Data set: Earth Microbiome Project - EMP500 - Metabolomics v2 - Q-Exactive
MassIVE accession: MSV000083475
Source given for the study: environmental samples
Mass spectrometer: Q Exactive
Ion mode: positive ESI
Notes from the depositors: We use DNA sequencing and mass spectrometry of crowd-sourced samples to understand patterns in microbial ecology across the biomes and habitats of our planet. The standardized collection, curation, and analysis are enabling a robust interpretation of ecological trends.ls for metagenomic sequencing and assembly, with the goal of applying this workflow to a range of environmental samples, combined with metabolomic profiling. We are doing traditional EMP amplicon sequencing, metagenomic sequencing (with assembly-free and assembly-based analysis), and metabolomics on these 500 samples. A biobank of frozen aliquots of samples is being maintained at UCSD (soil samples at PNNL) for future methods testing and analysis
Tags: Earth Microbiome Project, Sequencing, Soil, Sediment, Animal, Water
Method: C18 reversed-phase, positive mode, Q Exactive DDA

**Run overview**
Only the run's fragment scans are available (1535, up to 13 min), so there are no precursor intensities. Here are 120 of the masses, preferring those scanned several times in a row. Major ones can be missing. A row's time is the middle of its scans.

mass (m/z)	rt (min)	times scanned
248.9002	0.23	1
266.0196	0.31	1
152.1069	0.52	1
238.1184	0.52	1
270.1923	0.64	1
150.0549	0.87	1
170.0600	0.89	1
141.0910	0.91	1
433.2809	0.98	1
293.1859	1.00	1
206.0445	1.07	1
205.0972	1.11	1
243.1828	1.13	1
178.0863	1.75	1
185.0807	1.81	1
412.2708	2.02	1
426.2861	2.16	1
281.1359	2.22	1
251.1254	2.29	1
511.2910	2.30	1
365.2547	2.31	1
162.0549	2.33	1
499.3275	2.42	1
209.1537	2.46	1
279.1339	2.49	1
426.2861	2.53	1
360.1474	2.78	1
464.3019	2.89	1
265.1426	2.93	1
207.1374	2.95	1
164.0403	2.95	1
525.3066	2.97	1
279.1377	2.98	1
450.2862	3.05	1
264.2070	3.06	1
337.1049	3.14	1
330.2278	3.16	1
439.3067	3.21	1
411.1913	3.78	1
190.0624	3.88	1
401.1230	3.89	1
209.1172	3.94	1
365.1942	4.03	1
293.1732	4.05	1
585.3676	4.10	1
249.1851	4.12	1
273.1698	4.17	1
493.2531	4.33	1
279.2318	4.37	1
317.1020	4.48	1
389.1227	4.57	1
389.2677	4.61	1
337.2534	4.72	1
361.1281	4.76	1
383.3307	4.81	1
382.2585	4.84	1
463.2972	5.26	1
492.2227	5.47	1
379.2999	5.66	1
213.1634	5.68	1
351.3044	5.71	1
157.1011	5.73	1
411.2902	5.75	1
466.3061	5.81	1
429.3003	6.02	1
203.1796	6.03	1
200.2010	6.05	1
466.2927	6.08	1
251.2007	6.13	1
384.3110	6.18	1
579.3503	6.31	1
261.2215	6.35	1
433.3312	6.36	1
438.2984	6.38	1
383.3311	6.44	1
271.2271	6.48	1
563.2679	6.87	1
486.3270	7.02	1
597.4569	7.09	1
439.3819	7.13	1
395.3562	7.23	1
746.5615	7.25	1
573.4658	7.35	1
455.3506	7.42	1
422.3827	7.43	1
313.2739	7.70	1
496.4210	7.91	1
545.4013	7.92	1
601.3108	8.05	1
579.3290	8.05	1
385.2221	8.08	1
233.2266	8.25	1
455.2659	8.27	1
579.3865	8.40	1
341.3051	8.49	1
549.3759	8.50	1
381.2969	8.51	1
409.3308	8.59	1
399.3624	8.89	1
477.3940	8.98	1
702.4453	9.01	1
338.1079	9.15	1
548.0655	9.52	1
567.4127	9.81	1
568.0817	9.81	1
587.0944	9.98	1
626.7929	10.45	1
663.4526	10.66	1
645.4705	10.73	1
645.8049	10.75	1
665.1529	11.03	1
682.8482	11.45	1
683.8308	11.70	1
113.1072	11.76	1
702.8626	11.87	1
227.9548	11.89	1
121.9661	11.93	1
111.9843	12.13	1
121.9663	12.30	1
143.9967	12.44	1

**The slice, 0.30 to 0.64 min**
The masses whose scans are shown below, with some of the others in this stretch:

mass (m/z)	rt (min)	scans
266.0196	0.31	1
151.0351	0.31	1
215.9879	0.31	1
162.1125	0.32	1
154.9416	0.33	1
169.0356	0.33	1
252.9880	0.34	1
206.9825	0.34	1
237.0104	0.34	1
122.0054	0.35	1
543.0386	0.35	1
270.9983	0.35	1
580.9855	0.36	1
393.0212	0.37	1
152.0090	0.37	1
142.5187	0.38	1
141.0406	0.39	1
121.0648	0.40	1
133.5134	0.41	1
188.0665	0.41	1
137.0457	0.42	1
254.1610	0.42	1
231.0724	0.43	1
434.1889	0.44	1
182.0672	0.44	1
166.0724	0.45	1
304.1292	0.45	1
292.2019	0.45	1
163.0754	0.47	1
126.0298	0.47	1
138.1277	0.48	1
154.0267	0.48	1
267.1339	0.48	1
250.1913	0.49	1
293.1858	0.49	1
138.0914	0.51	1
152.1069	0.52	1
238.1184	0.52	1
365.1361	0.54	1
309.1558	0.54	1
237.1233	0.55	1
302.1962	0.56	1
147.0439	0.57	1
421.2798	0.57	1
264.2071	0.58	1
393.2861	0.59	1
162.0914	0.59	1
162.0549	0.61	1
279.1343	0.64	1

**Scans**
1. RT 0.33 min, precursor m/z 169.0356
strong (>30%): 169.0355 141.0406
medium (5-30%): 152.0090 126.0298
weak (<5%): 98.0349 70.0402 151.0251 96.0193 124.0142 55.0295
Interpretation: Neutral losses: CO (carbon monoxide) to 141.0406. Uric acid, C5H4N4O3, [M+H]+, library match (level 2). SMILES O=c1[nH]c(=O)c2[nH]c(=O)[nH]c2[nH]1 Regioisomers cannot be ruled out by MS2. Belongs to Imidazopyrimidines.

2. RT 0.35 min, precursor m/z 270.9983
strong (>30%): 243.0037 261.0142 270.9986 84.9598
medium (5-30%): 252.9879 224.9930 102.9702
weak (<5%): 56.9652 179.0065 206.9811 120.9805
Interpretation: Probably not a sample metabolite as such: calcium adduct ion, CaC6H7N4O6+. (p = 0.55)

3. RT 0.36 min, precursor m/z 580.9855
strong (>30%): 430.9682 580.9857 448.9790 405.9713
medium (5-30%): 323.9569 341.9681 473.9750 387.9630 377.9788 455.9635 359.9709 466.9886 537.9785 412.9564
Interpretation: Reads as inorganic or metal-containing ion. (p = 0.80)

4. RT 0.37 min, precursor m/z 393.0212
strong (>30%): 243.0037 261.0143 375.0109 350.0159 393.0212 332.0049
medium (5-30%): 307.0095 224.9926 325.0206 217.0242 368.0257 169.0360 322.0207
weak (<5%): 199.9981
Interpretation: Reads as metal adduct ion. (p = 0.58)

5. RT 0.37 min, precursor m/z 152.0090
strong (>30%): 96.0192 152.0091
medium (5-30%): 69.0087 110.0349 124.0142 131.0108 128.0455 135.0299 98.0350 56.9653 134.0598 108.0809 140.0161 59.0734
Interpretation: Comes out with scan 1, and together they fit one molecule, C5H4N4O3, as [M+H]+ there and [M+H-NH3]+ here. The ion is then C5H2N3O3+.

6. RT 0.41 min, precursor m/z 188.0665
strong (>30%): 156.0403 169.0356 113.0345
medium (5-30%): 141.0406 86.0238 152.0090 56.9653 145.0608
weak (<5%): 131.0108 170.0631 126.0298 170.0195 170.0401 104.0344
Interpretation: Losses from the precursor: CH4O to 156.0403, C2H5NO2 to 113.0345. Assigned product ions: 156.0403 C5H6N3O3+, 145.0608 C5H9N2O3+, 126.0298 C4H4N3O2+, 113.0345 C4H5N2O2+, 86.0238 C3H4NO2+. Likely formula C6H9N3O4 ([M+H]+, ion C6H10N3O4+). (p = 0.82)

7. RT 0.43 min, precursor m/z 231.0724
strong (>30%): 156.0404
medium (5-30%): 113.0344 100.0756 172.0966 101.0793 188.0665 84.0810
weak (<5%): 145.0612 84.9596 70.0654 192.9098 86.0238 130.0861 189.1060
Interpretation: Losses from the precursor: C2H5NO2 to 156.0404. Ion formula probably C7H11N4O5+. This spectrum alone may not be enough to confirm it. (p = 0.82).
Ranked candidates for C7H10N4O5 [M+H]+: 4,5-dimethoxy-7,9-dihydro-3H-purine-2,6,8-trione, COC12NC(=O)NC(=O)C1(OC)NC(=O)N2 19% | COC1(C(=O)NC(N)=O)NC(=O)N(C)C1=O 3% | none of these 78%

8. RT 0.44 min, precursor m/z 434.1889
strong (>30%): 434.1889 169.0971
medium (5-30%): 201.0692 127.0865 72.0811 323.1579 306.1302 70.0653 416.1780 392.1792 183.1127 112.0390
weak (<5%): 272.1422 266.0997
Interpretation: Losses from the precursor: H2O to 416.1780, C2H2O to 392.1792. Likely formula C17H31N5O4S2 ([M+H]+, ion C17H32N5O4S2+). (p = 0.85) Class: Carboxylic acids and derivatives.

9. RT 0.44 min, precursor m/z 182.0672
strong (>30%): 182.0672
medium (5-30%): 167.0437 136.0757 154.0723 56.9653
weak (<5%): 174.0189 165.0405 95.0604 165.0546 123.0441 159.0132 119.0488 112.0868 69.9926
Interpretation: Losses from the precursor: NH3 to 165.0405, CO to 154.0723. Peaks explained: 165.0405 C6H5N4O2+, 154.0723 C5H8N5O+. Likely formula C6H7N5O2 ([M+H]+, ion C6H8N5O2+).

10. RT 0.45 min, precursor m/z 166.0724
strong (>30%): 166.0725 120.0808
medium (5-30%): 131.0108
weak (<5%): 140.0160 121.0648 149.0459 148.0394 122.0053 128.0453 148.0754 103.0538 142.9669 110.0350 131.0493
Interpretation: Ion formula probably C6H8N5O+.

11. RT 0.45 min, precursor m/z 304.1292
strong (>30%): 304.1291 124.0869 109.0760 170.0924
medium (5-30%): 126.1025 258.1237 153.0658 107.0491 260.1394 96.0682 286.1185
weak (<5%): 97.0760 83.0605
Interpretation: Likely formula C15H17N3O4 ([M+H]+, ion C15H18N3O4+). (p = 0.92). Class: Carboxylic acids and derivatives.
Ranked candidates for C15H17N3O4 [M+H]+: Cn1cncc1CC(NC(=O)Cc1ccc(O)cc1)C(=O)O (in silico) 19% | none of these 81%

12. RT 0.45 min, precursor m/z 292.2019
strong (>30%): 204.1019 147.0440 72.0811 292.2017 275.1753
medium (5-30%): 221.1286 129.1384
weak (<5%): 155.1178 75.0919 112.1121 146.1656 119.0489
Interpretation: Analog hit: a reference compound | NCCCCNCCCNC(=O)C=Cc1ccccc1 | [M+H]+ | delta +15.9949 | +O. Ion C16H26N3O2+, neutral C16H25N3O2. Likely change: an extra oxygen (hydroxylated or oxidized form). The link is tentative.

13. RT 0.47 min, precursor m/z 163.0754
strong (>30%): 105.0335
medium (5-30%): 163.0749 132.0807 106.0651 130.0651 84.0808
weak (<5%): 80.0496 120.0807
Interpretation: Ion formula C10H11O2+; adduct and structure open. (p = 0.98)

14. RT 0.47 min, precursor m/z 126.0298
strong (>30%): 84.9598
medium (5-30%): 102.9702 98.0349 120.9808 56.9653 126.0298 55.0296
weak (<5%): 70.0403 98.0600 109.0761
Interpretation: Losses from the precursor: CO to 98.0349. Ion formula probably C4H4N3O2+. This spectrum alone may not be enough to confirm it. Some main peaks are unassigned, so the spectrum may be mixed.

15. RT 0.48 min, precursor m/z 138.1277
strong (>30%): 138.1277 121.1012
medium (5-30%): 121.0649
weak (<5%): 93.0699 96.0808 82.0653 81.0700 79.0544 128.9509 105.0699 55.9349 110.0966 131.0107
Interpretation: Ion formula C9H16N+; adduct and structure open. (p = 1.00)

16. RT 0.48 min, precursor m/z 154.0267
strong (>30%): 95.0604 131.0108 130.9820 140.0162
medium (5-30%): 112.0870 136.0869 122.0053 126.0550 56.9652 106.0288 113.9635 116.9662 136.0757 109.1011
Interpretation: No confident match or formula.

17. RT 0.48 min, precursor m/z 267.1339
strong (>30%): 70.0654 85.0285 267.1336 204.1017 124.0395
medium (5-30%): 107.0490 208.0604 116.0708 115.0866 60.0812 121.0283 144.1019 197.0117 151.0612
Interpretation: Fragments: 204.1017 C12H14NO2+, 85.0285 C4H5O2+, 70.0654 C4H8N+. Ion formula C13H19N2O4+; adduct and structure open. (p = 0.92)

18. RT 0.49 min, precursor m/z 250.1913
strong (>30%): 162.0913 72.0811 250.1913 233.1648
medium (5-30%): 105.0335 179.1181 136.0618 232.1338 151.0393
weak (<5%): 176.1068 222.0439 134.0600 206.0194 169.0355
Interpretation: Likely formula C14H23N3O ([M+H]+, ion C14H24N3O+). (p = 0.98). Class: Benzene and substituted derivatives.
Ranked candidates for C14H23N3O [M+H]+: N-[3-(4-aminobutylamino)propyl]benzamide, NCCCCNCCCNC(=O)c1ccccc1 (in silico) 17% | N-[4-(3-aminopropylamino)butyl]benzamide, NCCCNCCCCNC(=O)c1ccccc1 3% | none of these 80%

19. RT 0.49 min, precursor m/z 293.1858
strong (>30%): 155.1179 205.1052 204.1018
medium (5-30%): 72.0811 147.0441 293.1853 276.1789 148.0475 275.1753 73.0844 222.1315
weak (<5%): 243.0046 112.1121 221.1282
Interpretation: Likely formula C16H24N2O3 ([M+H]+, ion C16H25N2O3+). (p = 0.85)

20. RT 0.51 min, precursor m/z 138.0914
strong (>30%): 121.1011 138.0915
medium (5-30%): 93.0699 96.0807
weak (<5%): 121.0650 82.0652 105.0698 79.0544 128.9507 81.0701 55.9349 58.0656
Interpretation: Losses from the precursor: CH3NO to 93.0699. Ion formula C8H12NO+; adduct and structure open.

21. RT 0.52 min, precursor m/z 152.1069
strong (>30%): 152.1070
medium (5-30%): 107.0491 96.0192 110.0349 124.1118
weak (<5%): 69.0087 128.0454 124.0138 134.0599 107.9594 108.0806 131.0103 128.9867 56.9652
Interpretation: Losses from the precursor: CO to 124.1118, C2H7N to 107.0491. Likely formula C9H13NO ([M+H]+, ion C9H14NO+).

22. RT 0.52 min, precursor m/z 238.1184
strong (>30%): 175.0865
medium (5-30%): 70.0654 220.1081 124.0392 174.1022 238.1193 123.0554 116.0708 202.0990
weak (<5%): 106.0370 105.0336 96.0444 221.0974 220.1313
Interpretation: Losses from the precursor: H2O to 220.1081, CH2O2 + H2O to 174.1022. Tentatively 2-amino-5-(pyridine-2-carbonylamino)pentanoic acid, NC(CCCNC(=O)c1ccccn1)C(=O)O or a related isomer (C11H15N3O3, [M+H]+). (p = 0.51). Class: Carboxylic acids and derivatives.
Ranked candidates for C11H15N3O3 [M+H]+: 2-amino-5-(pyridine-2-carbonylamino)pentanoic acid, NC(CCCNC(=O)c1ccccn1)C(=O)O 32% | NCCCC(NC(=O)c1ccccn1)C(=O)O (in silico) 6% | none of these 62%

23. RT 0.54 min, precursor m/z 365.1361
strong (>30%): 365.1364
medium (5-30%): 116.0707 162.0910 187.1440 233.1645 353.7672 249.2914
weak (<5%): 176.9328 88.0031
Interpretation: Ion formula probably C17H22N3O4S+. What was isolated is the M+1 isotope of that ion. (p = 0.50)

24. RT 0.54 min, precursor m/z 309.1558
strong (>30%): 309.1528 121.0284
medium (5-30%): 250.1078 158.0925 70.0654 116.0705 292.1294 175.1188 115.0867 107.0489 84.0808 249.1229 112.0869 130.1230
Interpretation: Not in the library, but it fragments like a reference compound (NC(=NCCCC(N)C(=O)O)NC(=O)Cc1ccccc1) offset by +15.9949 = +O. Ion C14H21N4O4+, neutral C14H20N4O4. Treat the relationship as a lead only.

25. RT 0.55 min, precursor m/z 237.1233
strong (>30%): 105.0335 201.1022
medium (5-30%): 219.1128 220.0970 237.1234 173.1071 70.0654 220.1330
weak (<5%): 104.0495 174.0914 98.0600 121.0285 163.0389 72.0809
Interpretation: Losses from the precursor: NH3 to 220.0970, H2O to 219.1128, 2 H2O to 201.1022, CH2O2 + H2O to 173.1071. Assigned product ions: 220.0970 C12H14NO3+, 219.1128 C12H15N2O2+, 201.1022 C12H13N2O+, 105.0335 C7H5O+. [M+H]+ of C12H16N2O3, probably 5-amino-2-benzamidopentanoic acid, NCCCC(NC(=O)c1ccccc1)C(=O)O. (p = 0.71).
Ranked candidates for C12H16N2O3 [M+H]+: 5-amino-2-benzamidopentanoic acid, NCCCC(NC(=O)c1ccccc1)C(=O)O 71% | none of these 29%

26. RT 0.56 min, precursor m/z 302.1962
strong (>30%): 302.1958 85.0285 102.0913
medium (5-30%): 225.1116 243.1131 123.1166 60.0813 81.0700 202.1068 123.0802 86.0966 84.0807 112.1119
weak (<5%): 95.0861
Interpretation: CAR 8:1;O, C15H27NO5, [M+H]+; acylcarnitine by its class-specific fragments.

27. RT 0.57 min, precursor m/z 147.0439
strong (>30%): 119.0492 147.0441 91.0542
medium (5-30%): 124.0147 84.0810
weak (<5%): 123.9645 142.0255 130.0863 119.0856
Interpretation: Ion formula C9H7O2+; adduct and structure open. (p = 1.00)

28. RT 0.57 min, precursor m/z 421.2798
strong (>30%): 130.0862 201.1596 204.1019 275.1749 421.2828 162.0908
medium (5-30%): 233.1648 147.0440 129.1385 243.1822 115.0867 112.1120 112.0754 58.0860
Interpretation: Fragments with one fitting formula: 130.0862 C6H12NO2+, 129.1385 C7H17N2+, 115.0867 C5H11N2O+, 112.1120 C7H14N+, 112.0754 C6H10NO+.

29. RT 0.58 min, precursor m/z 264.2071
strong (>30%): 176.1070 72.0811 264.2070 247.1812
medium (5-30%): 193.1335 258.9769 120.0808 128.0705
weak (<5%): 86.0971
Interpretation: Fragment formulas: 247.1812 C15H23N2O+, 193.1335 C11H17N2O+, 176.1070 C11H14NO+, 72.0811 C4H10N+. Likely formula C15H25N3O ([M+H]+, ion C15H26N3O+). (p = 0.99). Class: Benzene and substituted derivatives.
Ranked candidates for C15H25N3O [M+H]+: NCCCCNCCCNC(=O)Cc1ccccc1 (in silico) 18% | none of these 82%

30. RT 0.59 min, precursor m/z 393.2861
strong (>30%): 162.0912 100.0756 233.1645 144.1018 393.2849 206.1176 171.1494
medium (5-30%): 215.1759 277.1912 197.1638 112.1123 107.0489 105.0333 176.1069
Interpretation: Ranked ion formulas (unconfirmed): C21H37N4O3+ 0.75. Top candidate: [M+H]+ of C21H36N4O3. Assuming C21H37N4O3+: peaks explained: 233.1645 C14H21N2O+, 162.0912 C10H12NO+, 144.1018 C7H14NO2+, 100.0756 C5H10NO+.

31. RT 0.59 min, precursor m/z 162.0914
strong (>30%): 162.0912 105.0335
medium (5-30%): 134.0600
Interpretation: Ion formula C10H12NO+; adduct and structure open. (p = 0.99). Class: Benzene and substituted derivatives.
Ranked candidates for C10H11NO [M+H]+: N-cyclopropylbenzamide, O=C(NC1CC1)c1ccccc1 11% | none of these 89%

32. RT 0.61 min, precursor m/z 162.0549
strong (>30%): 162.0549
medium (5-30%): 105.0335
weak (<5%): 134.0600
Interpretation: Ion formula C9H8NO2+; adduct and structure open. (p = 1.00).
Ranked candidates: 2-phenyloxazol-5(4H)-one, O=C1CN=C(c2ccccc2)O1 as [M+H]+ 49% | Hippuric acid, O=C(O)CNC(=O)c1ccccc1 as [M+H-H2O]+ 13% | 2-phenyl-1,3-oxazol-4-one, O=C1COC(c2ccccc2)=N1 as [M+H]+ 4% | none of these 34%

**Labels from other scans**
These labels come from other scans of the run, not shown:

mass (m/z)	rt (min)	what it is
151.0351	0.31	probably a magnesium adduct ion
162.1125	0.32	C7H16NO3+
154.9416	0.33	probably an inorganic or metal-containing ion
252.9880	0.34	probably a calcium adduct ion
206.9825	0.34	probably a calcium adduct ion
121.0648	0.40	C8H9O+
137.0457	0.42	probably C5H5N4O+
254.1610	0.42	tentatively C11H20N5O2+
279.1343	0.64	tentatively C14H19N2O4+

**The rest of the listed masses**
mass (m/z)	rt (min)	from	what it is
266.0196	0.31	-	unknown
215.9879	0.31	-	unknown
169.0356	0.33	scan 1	putatively Uric acid, C5H4N4O3 [M+H]+
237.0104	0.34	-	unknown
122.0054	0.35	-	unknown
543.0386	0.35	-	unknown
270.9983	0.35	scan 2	probably a calcium adduct ion
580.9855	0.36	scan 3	probably an inorganic or metal-containing ion
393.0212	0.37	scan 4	probably a metal adduct ion
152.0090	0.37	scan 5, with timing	probably [M+H-NH3]+ of the molecule that gives 169.0356 (putatively Uric acid)
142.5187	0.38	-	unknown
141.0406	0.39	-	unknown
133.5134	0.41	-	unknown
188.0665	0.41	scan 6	probably C6H9N3O4 [M+H]+
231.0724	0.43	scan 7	tentatively C7H11N4O5+
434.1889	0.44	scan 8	probably C17H31N5O4S2 [M+H]+
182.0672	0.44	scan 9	probably C6H7N5O2 [M+H]+
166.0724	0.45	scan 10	tentatively C6H8N5O+
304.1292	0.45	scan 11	probably C15H17N3O4 [M+H]+
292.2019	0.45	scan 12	probably C16H25N3O2 [M+H]+
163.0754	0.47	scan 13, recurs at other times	C10H11O2+ (perhaps background, or a peak's tail)
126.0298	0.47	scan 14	tentatively C4H4N3O2+ (the spectrum may be mixed)
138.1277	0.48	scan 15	C9H16N+
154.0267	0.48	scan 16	unknown
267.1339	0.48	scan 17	C13H19N2O4+
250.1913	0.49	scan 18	probably C14H23N3O [M+H]+
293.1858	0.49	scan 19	probably C16H24N2O3 [M+H]+
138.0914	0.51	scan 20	probably C8H12NO+
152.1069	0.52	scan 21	probably C9H13NO [M+H]+
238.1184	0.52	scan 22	tentatively 2-amino-5-(pyridine-2-carbonylamino)pentanoic acid or an isomer, C11H15N3O3 [M+H]+
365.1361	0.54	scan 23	perhaps an isotope peak of C17H22N3O4S+
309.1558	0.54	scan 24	C14H21N4O4+
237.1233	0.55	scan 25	likely 5-amino-2-benzamidopentanoic acid, C12H16N2O3 [M+H]+
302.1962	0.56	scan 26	CAR 8:1;O, C15H27NO5 [M+H]+
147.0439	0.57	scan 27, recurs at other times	C9H7O2+ (perhaps background, or a peak's tail)
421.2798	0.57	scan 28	unknown
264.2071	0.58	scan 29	probably C15H25N3O [M+H]+
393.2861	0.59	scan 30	unknown
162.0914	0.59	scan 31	C10H12NO+
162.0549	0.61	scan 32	C9H8NO2+

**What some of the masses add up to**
- At 0.33 min, 2 masses probably come from one molecule, putatively Uric acid (C5H4N4O3): 169.0356 [M+H]+ and 152.0090 [M+H-NH3]+.